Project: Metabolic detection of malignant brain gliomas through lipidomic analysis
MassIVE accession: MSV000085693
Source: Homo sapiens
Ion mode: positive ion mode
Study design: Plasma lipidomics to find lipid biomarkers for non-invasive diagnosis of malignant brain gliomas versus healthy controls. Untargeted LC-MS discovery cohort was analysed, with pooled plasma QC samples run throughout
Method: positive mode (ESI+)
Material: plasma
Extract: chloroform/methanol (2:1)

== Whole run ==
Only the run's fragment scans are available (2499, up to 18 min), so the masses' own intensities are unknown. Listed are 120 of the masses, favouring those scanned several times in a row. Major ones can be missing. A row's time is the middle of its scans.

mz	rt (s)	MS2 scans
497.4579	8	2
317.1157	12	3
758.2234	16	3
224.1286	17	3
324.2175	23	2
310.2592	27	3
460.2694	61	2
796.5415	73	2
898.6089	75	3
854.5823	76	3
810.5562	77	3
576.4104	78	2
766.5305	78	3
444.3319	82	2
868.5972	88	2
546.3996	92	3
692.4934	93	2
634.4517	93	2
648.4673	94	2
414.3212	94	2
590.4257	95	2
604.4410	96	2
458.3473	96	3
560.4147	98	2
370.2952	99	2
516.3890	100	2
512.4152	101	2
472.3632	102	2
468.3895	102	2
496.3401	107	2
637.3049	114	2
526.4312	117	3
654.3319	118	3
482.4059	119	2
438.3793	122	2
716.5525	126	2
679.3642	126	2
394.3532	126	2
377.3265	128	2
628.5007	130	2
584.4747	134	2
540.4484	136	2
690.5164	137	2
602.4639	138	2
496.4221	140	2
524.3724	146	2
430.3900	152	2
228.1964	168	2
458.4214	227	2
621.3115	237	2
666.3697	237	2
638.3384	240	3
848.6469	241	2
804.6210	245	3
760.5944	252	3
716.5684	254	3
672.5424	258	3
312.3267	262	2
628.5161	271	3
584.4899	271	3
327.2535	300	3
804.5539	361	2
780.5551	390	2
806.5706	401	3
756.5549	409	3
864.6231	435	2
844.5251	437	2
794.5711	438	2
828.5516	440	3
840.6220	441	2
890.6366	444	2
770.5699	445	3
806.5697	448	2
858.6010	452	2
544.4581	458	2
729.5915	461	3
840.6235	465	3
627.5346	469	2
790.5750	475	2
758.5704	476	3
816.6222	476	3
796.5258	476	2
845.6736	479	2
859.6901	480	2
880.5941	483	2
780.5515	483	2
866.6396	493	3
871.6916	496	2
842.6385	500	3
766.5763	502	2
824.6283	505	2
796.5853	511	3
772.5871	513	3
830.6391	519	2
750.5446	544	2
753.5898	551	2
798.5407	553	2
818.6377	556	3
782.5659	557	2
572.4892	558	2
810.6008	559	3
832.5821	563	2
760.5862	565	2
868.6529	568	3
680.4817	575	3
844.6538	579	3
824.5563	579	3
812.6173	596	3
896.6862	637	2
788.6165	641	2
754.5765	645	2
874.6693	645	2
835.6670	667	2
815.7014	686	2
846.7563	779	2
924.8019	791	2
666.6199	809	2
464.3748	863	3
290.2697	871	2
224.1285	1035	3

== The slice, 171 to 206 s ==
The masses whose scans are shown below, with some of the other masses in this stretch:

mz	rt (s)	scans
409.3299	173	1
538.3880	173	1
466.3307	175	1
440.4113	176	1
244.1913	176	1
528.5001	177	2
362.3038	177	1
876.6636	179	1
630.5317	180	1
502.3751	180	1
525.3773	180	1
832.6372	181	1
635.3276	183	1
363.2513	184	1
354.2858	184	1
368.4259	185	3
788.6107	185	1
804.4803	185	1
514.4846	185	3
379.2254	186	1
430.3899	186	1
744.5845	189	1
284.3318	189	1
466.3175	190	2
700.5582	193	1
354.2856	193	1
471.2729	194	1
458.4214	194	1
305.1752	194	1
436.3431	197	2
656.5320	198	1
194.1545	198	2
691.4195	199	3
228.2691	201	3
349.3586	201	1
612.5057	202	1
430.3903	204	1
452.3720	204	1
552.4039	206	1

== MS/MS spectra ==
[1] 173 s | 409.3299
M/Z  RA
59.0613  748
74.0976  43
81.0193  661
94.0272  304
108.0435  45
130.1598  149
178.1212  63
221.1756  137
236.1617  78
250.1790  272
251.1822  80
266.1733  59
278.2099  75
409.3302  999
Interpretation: Small ions: 130.1598 C8H20N+, 59.0613 C2H7N2+. Formula: undetermined. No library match.

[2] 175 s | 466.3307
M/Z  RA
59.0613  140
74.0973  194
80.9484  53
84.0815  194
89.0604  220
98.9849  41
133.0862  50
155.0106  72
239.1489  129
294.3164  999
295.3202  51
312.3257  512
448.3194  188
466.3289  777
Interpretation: Ion C23H49NO6P+, likely [M+H]+ of C23H48NO6P; structure open. Likely class: Glycerophospholipids.
Peak formulas, by exact mass: m/z 466.3289 C23H49NO6P+ (precursor); m/z 448.3194 C23H47NO5P+ (H2O lost); m/z 294.3164 C20H40N+ (C3H9O6P lost); m/z 155.0106 C3H8O5P+; m/z 98.9849 H4O4P+; m/z 84.0815 C5H10N+; m/z 74.0973 C4H12N+
Chance of each structure for C23H48NO6P [M+H]+: CCCCCCCCC=CCCCCCCCCC(CN)OP(=O)(O)OCC(O)CO 4%; CCCCCCCCC=CCCCCCCCCNCCOP(=O)(O)OCC(O)CO (in silico) 4%; none of these 92%

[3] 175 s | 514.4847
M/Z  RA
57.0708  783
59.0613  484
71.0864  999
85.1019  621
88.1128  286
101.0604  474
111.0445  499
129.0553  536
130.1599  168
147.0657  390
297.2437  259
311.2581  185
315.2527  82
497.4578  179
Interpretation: Ion formula C31H64NO4+; adduct and structure open. Likely class: Fatty Acyls.
Peak formulas, by exact mass: m/z 497.4578 C31H61O4+ (NH3 lost); m/z 147.0657 C6H11O4+; m/z 129.0553 C6H9O3+; m/z 111.0445 C6H7O2+; m/z 101.0604 C5H9O2+; m/z 85.1019 C6H13+; m/z 71.0864 C5H11+; m/z 57.0708 C4H9+

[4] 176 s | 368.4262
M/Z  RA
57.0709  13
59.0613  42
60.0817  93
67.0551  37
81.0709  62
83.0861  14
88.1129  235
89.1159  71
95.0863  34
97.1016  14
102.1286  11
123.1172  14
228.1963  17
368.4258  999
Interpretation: Ion formula C25H54N+; adduct and structure open.
Peak formulas, by exact mass: m/z 368.4258 C25H54N+ (precursor); m/z 102.1286 C6H16N+; m/z 97.1016 C7H13+; m/z 88.1129 C5H14N+; m/z 83.0861 C6H11+; m/z 60.0817 C3H10N+; m/z 57.0709 C4H9+
Chance of each structure for C25H54N [M]+: docosyl(trimethyl)azanium, CCCCCCCCCCCCCCCCCCCCCC[N+](C)(C)C 14%; diethyl-icosyl-methylazanium, CCCCCCCCCCCCCCCCCCCC[N+](C)(CC)CC 5%; none of these 81%

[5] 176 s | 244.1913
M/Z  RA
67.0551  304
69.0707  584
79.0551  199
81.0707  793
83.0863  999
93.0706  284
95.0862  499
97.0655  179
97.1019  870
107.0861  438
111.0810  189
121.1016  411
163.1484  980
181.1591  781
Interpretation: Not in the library, but it fragments like Brassylic acid (O=C(O)CCCCCCCCCCCC(=O)O) offset by -0.9840 = +HN -O. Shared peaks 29, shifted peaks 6. Formula C13H25NO3, [M+H]+. Probably O replaced by NH (such as acid to amide); the site is not known. The formula is firmer than the structure.
Peak formulas, by exact mass: m/z 181.1591 C12H21O+ (CH5NO2 lost); m/z 163.1484 C12H19+; m/z 121.1016 C9H13+; m/z 111.0810 C7H11O+ (C6H15NO2 lost); m/z 107.0861 C8H11+; m/z 97.1019 C7H13+ (C6H13NO3 lost); m/z 97.0655 C6H9O+ (C7H17NO2 lost); m/z 95.0862 C7H11+ (C6H15NO3 lost); m/z 93.0706 C7H9+; m/z 83.0863 C6H11+ (C7H15NO3 lost); m/z 81.0707 C6H9+ (C7H17NO3 lost); m/z 79.0551 C6H7+; m/z 69.0707 C5H9+ (C8H17NO3 lost); m/z 67.0551 C5H7+ (C8H19NO3 lost)

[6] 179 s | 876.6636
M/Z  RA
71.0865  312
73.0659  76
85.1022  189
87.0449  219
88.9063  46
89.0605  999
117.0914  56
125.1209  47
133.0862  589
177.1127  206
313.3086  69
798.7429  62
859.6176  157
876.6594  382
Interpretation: Tentatively CCCCCCCCCCCCCCCCOCCOCCOCCOCCOCCOCCOCCOCCOCCOCCOCCOCCOCCOCCO or a related isomer (C44H90O15, [M+NH4]+). Likely class: Organooxygen compounds.
Peak formulas, by exact mass: m/z 876.6594 C44H94NO15+ (precursor); m/z 177.1127 C8H17O4+; m/z 133.0862 C6H13O3+; m/z 117.0914 C6H13O2+; m/z 89.0605 C4H9O2+; m/z 87.0449 C4H7O2+; m/z 85.1022 C6H13+; m/z 73.0659 C4H9O+; m/z 71.0865 C5H11+

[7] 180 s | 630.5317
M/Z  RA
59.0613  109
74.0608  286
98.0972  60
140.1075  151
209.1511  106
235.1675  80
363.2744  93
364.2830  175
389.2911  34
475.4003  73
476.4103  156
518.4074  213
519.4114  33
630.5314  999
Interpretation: Candidate ion formulas, none certain: C36H72NO7+ 0.70. If C36H72NO7+: peaks explained: 518.4074 C28H56NO7+, 475.4003 C27H55O6+, 389.2911 C21H41O6+. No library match.

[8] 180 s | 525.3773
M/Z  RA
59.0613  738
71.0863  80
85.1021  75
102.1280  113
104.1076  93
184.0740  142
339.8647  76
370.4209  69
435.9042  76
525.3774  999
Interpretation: Small ions: 104.1076 C5H14NO+, 102.1280 C6H16N+, 85.1021 C6H13+, 71.0863 C5H11+, 59.0613 C2H7N2+. Formula: undetermined. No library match.

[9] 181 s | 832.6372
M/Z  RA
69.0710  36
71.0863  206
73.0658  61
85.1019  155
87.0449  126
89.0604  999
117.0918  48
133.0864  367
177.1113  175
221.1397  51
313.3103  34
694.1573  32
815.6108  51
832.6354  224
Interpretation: Tentatively CCCCCCCCCCCCCCCCOCCOCCOCCOCCOCCOCCOCCOCCOCCOCCOCCOCCOCCO or a related isomer (C42H86O14, [M+NH4]+).
Peak formulas, by exact mass: m/z 832.6354 C42H90NO14+ (precursor); m/z 815.6108 C42H87O14+ (NH3 lost); m/z 221.1397 C10H21O5+; m/z 133.0864 C6H13O3+; m/z 117.0918 C6H13O2+; m/z 89.0604 C4H9O2+; m/z 87.0449 C4H7O2+; m/z 85.1019 C6H13+; m/z 73.0658 C4H9O+; m/z 71.0863 C5H11+

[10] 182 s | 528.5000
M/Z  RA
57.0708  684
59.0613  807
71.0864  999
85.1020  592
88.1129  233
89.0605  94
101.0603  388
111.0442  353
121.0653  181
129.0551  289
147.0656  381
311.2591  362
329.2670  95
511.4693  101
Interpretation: Ion formula C32H66NO4+; adduct and structure open. Likely class: Fatty Acyls.
Peak formulas, by exact mass: m/z 147.0656 C6H11O4+; m/z 129.0551 C6H9O3+; m/z 121.0653 C8H9O+; m/z 111.0442 C6H7O2+; m/z 101.0603 C5H9O2+; m/z 85.1020 C6H13+; m/z 71.0864 C5H11+; m/z 57.0708 C4H9+

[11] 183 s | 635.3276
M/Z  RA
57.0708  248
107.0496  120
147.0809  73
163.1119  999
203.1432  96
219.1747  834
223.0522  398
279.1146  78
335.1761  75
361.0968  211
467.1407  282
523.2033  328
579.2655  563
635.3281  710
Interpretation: Losses from the precursor: C4H8 to 579.2655. Small ions: 107.0496 C7H7O+, 57.0708 C4H9+. Formula: undetermined. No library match.

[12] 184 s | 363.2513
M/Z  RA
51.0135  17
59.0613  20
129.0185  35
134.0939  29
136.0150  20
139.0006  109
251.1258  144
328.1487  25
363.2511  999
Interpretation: [M+Na]+ of C20H36O4; best candidate, uncertain: Bis(2-ethylhexyl), CCCCC(CC)COC(=O)C=CC(=O)OCC(CC)CCCC. Likely class: Fatty Acyls.
Peak formulas, by exact mass: m/z 363.2511 C20H36NaO4+ (precursor); m/z 251.1258 C12H20NaO4+ (C8H16 lost); m/z 139.0006 C4H4NaO4+; m/z 129.0185 C5H5O4+
Chance of each structure for C20H36O4 [M+Na]+: Bis(2-ethylhexyl), CCCCC(CC)COC(=O)C=CC(=O)OCC(CC)CCCC 56%; 2-Butenedioic acid (2Z)-, dioctyl ester, CCCCCCCCOC(=O)C=CC(=O)OCCCCCCCC 8%; bis(6-methylheptyl) (Z)-but-2-enedioate, CC(C)CCCCCOC(=O)C=CC(=O)OCCCCCC(C)C 6%; dioctan-3-yl (Z)-but-2-enedioate, CCCCCC(CC)OC(=O)C=CC(=O)OC(CC)CCCCC 3%; none of these 27%

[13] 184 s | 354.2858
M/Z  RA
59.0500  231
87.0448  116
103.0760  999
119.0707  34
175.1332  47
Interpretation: Ion C17H40NO6+, likely [M+NH4]+ of C17H36O6; structure open. Likely class: Organooxygen compounds.
Peak formulas, by exact mass: m/z 175.1332 C9H19O3+; m/z 103.0760 C5H11O2+; m/z 87.0448 C4H7O2+; m/z 59.0500 C3H7O+
Chance of each structure for C17H36O6 [M+NH4]+: CCCCOCCOCCOCOCCOCCOCCCC 42%; none of these 58%

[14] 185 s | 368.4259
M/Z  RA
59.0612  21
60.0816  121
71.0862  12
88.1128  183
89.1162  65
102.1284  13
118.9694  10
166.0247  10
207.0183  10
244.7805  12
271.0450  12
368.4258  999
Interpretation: Ion formula C25H54N+; adduct and structure open. Likely class: Organonitrogen compounds.
Peak formulas, by exact mass: m/z 368.4258 C25H54N+ (precursor); m/z 102.1284 C6H16N+; m/z 88.1128 C5H14N+; m/z 71.0862 C5H11+; m/z 60.0816 C3H10N+
Chance of each structure for C25H54N [M]+: docosyl(trimethyl)azanium, CCCCCCCCCCCCCCCCCCCCCC[N+](C)(C)C 14%; diethyl-icosyl-methylazanium, CCCCCCCCCCCCCCCCCCCC[N+](C)(CC)CC 5%; none of these 81%

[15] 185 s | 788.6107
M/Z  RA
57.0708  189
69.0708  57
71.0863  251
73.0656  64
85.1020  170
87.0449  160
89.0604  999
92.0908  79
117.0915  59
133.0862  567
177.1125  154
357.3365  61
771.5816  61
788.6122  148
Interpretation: Ion C40H86NO13+, likely [M+NH4]+ of C40H82O13; structure open. Likely class: Organooxygen compounds.
Peak formulas, by exact mass: m/z 788.6122 C40H86NO13+ (precursor); m/z 177.1125 C8H17O4+; m/z 133.0862 C6H13O3+; m/z 117.0915 C6H13O2+; m/z 89.0604 C4H9O2+; m/z 87.0449 C4H7O2+; m/z 85.1020 C6H13+; m/z 73.0656 C4H9O+; m/z 71.0863 C5H11+; m/z 69.0708 C5H9+; m/z 57.0708 C4H9+

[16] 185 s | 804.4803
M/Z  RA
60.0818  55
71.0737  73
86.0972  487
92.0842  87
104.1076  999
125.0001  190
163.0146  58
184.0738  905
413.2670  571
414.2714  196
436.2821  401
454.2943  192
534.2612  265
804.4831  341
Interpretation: Small ions: 104.1076 C5H14NO+, 86.0972 C5H12N+. Often a marker: 104.1076 (choline); isomers are possible. Formula: undetermined. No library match.

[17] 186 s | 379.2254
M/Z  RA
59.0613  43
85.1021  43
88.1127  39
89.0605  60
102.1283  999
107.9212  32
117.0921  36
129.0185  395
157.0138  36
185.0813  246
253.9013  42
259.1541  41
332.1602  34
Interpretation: Comes out with scan 12, and the two masses fit one molecule, C20H36O4, as [M+Na]+ there and [M+K]+ here. Going by this scan only: Small ions: 102.1283 C6H16N+, 89.0605 C4H9O2+. Candidate ion formulas, none certain: C17H35N2O5S+ 0.16. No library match.

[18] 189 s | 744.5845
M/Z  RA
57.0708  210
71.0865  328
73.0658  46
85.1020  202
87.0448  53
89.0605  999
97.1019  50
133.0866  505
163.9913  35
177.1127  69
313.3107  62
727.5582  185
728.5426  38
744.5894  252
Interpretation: Ion C38H82NO12+, likely [M+NH4]+ of C38H78O12; structure open. Likely class: Organooxygen compounds.
Peak formulas, by exact mass: m/z 744.5894 C38H82NO12+ (precursor); m/z 727.5582 C38H79O12+ (NH3 lost); m/z 313.3107 C20H41O2+; m/z 177.1127 C8H17O4+; m/z 133.0866 C6H13O3+; m/z 97.1019 C7H13+; m/z 89.0605 C4H9O2+; m/z 87.0448 C4H7O2+; m/z 85.1020 C6H13+; m/z 73.0658 C4H9O+; m/z 71.0865 C5H11+; m/z 57.0708 C4H9+
Chance of each structure for C38H78O12 [M+NH4]+: CCCCCCCCCCCCCCCCOCCOCCOCCOCCOCCOCCOCCOCCOCCOCCOCCO 44%; none of these 56%

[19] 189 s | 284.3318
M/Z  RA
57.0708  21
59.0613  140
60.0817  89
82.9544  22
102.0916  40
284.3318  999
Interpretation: Ion formula C19H42N+; adduct and structure open.

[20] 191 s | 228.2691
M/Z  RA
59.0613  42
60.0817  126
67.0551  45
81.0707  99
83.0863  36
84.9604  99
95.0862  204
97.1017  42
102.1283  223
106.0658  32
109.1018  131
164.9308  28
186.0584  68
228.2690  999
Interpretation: Ion formula C15H34N+; adduct and structure open.

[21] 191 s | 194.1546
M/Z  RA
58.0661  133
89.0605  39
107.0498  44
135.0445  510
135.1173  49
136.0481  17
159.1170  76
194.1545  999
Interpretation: Ion C12H20NO+, likely [M+H]+ of C12H19NO; structure open.

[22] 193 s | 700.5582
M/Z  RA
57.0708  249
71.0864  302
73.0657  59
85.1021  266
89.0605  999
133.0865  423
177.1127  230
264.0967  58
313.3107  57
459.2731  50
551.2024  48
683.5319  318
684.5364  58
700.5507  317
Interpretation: Tentatively CCCCCCCCCCCCCCCCOCCOCCOCCOCCOCCOCCOCCOCCOCCOCCO or a related isomer (C36H74O11, [M+NH4]+). Likely class: Organooxygen compounds.
Peak formulas, by exact mass: m/z 683.5319 C36H75O11+ (NH3 lost); m/z 313.3107 C20H41O2+; m/z 177.1127 C8H17O4+; m/z 133.0865 C6H13O3+; m/z 89.0605 C4H9O2+; m/z 85.1021 C6H13+; m/z 73.0657 C4H9O+; m/z 71.0864 C5H11+; m/z 57.0708 C4H9+
Chance of each structure for C36H74O11 [M+NH4]+: CCCCCCCCCCCCCCCCOCCOCCOCCOCCOCCOCCOCCOCCOCCOCCO 40%; none of these 60%

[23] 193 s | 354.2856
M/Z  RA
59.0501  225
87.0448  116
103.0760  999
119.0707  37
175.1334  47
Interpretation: Ion C17H40NO6+, likely [M+NH4]+ of C17H36O6; structure open.
Peak formulas, by exact mass: m/z 175.1334 C9H19O3+; m/z 103.0760 C5H11O2+; m/z 87.0448 C4H7O2+; m/z 59.0501 C3H7O+
Chance of each structure for C17H36O6 [M+NH4]+: CCCCOCCOCCOCOCCOCCOCCCC 42%; none of these 58%

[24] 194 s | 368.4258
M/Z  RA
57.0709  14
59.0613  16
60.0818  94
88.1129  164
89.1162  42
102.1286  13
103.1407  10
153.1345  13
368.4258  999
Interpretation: Ion formula C25H54N+; adduct and structure open. Likely class: Organonitrogen compounds.
Peak formulas, by exact mass: m/z 368.4258 C25H54N+ (precursor); m/z 102.1286 C6H16N+; m/z 88.1129 C5H14N+; m/z 60.0818 C3H10N+; m/z 57.0709 C4H9+
Chance of each structure for C25H54N [M]+: docosyl(trimethyl)azanium, CCCCCCCCCCCCCCCCCCCCCC[N+](C)(C)C 14%; diethyl-icosyl-methylazanium, CCCCCCCCCCCCCCCCCCCC[N+](C)(CC)CC 5%; none of these 81%

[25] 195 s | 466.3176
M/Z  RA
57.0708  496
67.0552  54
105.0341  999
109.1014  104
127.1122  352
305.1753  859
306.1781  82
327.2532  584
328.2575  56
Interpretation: Ion C26H44NO6+, likely [M+NH4]+ of C26H40O6; structure open.
Peak formulas, by exact mass: m/z 305.1753 C18H25O4+ (C8H19NO2 lost); m/z 127.1122 C8H15O+; m/z 109.1014 C8H13+; m/z 105.0341 C7H5O+; m/z 67.0552 C5H7+; m/z 57.0708 C4H9+
Chance of each structure for C26H40O6 [M+NH4]+: 2,3-di(octanoyloxy)propyl benzoate, CCCCCCCC(=O)OCC(COC(=O)c1ccccc1)OC(=O)CCCCCCC 49%; CCCCCCCC(=O)OCC(COC(=O)CCCCCCC)OC(=O)c1ccccc1 (in silico) 4%; none of these 47%

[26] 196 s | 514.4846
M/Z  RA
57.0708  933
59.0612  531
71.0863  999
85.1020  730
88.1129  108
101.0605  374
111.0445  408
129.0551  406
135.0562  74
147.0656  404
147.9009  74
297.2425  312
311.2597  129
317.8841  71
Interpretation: Ion C31H64NO4+, likely [M+NH4]+ of C31H60O4; structure open. Likely class: Fatty Acyls.
Peak formulas, by exact mass: m/z 147.0656 C6H11O4+; m/z 129.0551 C6H9O3+; m/z 111.0445 C6H7O2+; m/z 101.0605 C5H9O2+; m/z 85.1020 C6H13+; m/z 71.0863 C5H11+; m/z 57.0708 C4H9+
Chance of each structure for C31H60O4 [M+NH4]+: 1-O-dodecyl 6-O-tridecyl hexanedioate, CCCCCCCCCCCCCOC(=O)CCCCC(=O)OCCCCCCCCCCCC 11%; CC(C)CCCCCCCCCCOC(=O)CCCCC(=O)OCCCCCCCCCC(C)C (in silico) 4%; none of these 85%

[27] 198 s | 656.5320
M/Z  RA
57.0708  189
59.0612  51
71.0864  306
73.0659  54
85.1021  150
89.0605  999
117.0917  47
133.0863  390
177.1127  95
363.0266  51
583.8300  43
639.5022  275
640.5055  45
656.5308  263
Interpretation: Tentatively CCCCCCCCCCCCCCCCOCCOCCOCCOCCOCCOCCOCCOCCOCCO or a related isomer (C34H70O10, [M+NH4]+). Likely class: Organooxygen compounds.
Peak formulas, by exact mass: m/z 656.5308 C34H74NO10+ (precursor); m/z 117.0917 C6H13O2+; m/z 85.1021 C6H13+; m/z 73.0659 C4H9O+; m/z 71.0864 C5H11+; m/z 57.0708 C4H9+

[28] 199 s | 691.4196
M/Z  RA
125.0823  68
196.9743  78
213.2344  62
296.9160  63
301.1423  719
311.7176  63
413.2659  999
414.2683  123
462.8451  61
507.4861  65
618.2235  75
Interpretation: Ion formula probably C40H60NaO8+. A better scan would help confirm this.

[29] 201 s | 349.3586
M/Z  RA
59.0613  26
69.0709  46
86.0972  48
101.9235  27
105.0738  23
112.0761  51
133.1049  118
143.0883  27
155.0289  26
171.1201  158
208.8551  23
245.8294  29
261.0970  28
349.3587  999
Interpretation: Small ions: 112.0761 C6H10NO+, 86.0972 C5H12N+, 69.0709 C5H9+, 59.0613 C2H7N2+. Often a marker: 86.0972 (leucine or isoleucine immonium); isomers are possible. Formula: undetermined. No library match.

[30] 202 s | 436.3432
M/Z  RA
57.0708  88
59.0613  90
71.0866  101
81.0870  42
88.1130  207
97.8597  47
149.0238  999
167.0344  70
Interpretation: Ion formula C26H46NO4+; adduct and structure open.
Peak formulas, by exact mass: m/z 167.0344 C8H7O4+; m/z 149.0238 C8H5O3+; m/z 71.0866 C5H11+; m/z 57.0708 C4H9+

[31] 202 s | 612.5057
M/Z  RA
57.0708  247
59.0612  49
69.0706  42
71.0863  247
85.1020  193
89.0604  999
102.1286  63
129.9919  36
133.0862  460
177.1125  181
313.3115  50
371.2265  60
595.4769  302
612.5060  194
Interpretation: Ion C32H70NO9+, likely [M+NH4]+ of C32H66O9; structure open. Likely class: Organooxygen compounds.
Peak formulas, by exact mass: m/z 612.5060 C32H70NO9+ (precursor); m/z 313.3115 C20H41O2+; m/z 85.1020 C6H13+; m/z 71.0863 C5H11+; m/z 69.0706 C5H9+; m/z 57.0708 C4H9+
Chance of each structure for C32H66O9 [M+NH4]+: CCCCCCCCCCCCCCCCOCCOCCOCCOCCOCCOCCOCCOCCO 49%; none of these 51%

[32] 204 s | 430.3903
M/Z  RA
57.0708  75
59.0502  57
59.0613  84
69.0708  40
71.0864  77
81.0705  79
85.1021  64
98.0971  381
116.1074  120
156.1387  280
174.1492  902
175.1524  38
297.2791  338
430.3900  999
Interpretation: Ion C25H52NO4+, likely [M+H]+ of C25H51NO4; structure open. Likely class: Fatty Acyls.
Peak formulas, by exact mass: m/z 430.3900 C25H52NO4+ (precursor); m/z 297.2791 C19H37O2+ (C6H15NO2 lost); m/z 174.1492 C9H20NO2+; m/z 156.1387 C9H18NO+; m/z 116.1074 C6H14NO+; m/z 98.0971 C6H12N+; m/z 85.1021 C6H13+; m/z 81.0705 C6H9+; m/z 71.0864 C5H11+; m/z 69.0708 C5H9+; m/z 59.0502 C3H7O+; m/z 57.0708 C4H9+
Chance of each structure for C25H51NO4 [M+H]+: CCCCCCCCCCCCCCCC(=O)OC(C)CN(CC(C)O)CC(C)O (in silico) 19%; none of these 81%

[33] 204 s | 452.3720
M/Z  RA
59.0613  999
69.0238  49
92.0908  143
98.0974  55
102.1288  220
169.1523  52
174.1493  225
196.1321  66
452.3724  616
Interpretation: Elutes with scan 32, and together they fit one molecule, C25H51NO4, as [M+H]+ there and [M+Na]+ here. So this ion is probably C25H51NNaO4+.

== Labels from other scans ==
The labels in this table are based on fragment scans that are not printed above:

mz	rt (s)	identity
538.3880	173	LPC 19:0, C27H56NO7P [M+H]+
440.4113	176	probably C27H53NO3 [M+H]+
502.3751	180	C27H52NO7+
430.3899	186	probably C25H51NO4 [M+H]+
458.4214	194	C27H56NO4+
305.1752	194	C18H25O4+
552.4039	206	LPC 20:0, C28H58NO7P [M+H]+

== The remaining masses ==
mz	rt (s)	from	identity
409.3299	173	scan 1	unknown
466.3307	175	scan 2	probably C23H48NO6P [M+H]+
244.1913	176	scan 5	probably C13H25NO3 [M+H]+
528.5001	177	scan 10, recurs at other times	C32H66NO4+ (perhaps background, or a peak's tail)
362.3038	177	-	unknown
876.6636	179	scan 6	tentatively CCCCCCCCCCCCCCCCOCCOCCOCCOCCOCCOCCOCCOCCOCCOCCOCCOCCOCCOCCO or an isomer, C44H90O15 [M+NH4]+, usually a lab contaminant
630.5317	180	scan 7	unknown
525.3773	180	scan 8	unknown
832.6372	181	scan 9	tentatively CCCCCCCCCCCCCCCCOCCOCCOCCOCCOCCOCCOCCOCCOCCOCCOCCOCCOCCO or an isomer, C42H86O14 [M+NH4]+, usually a lab contaminant
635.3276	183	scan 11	unknown
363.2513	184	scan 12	tentatively Bis(2-ethylhexyl), C20H36O4 [M+Na]+, usually a lab contaminant
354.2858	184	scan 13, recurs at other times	probably C17H36O6 [M+NH4]+ (perhaps background, or a peak's tail)
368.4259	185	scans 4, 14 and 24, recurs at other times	C25H54N+ (perhaps background, or a peak's tail)
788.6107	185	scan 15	probably C40H82O13 [M+NH4]+, in a PEG-type series, so probably a contaminant
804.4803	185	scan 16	unknown
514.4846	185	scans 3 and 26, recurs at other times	probably C31H60O4 [M+NH4]+ (perhaps background, or a peak's tail)
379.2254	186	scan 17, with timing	probably [M+K]+ of the molecule that gives 363.2513 (tentatively Bis(2-ethylhexyl)), usually a lab contaminant
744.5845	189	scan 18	probably C38H78O12 [M+NH4]+, in a PEG-type series, so probably a contaminant
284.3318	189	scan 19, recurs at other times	probably C19H42N+ (perhaps background, or a peak's tail)
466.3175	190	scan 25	probably C26H40O6 [M+NH4]+
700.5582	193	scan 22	tentatively CCCCCCCCCCCCCCCCOCCOCCOCCOCCOCCOCCOCCOCCOCCOCCO or an isomer, C36H74O11 [M+NH4]+, usually a lab contaminant
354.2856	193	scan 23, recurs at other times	probably C17H36O6 [M+NH4]+ (perhaps background, or a peak's tail)
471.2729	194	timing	probably [M+Na]+ of the molecule that gives 466.3175 (C26H40O6)
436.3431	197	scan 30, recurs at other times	C26H46NO4+ (perhaps background, or a peak's tail)
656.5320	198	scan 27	tentatively CCCCCCCCCCCCCCCCOCCOCCOCCOCCOCCOCCOCCOCCOCCO or an isomer, C34H70O10 [M+NH4]+, usually a lab contaminant
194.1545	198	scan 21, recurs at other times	probably C12H19NO [M+H]+ (perhaps background, or a peak's tail)
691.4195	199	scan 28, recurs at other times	tentatively C40H60NaO8+ (perhaps background, or a peak's tail)
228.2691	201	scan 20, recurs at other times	probably C15H34N+ (perhaps background, or a peak's tail)
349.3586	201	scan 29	unknown
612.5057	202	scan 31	probably C32H66O9 [M+NH4]+, in a PEG-type series, so probably a contaminant
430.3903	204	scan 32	probably C25H51NO4 [M+H]+
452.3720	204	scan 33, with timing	probably [M+Na]+ of the molecule that gives 430.3903 (C25H51NO4)

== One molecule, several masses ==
- At 184 s, 2 masses probably come from one molecule, tentatively Bis(2-ethylhexyl) (C20H36O4), usually a lab contaminant: 363.2513 [M+Na]+ and 379.2254 [M+K]+.
- At 190 s, 2 masses probably come from one molecule, C26H40O6: 466.3175 [M+NH4]+ and 471.2729 [M+Na]+.
- At 204 s, 2 masses probably come from one molecule, C25H51NO4: 430.3903 [M+H]+ and 452.3720 [M+Na]+.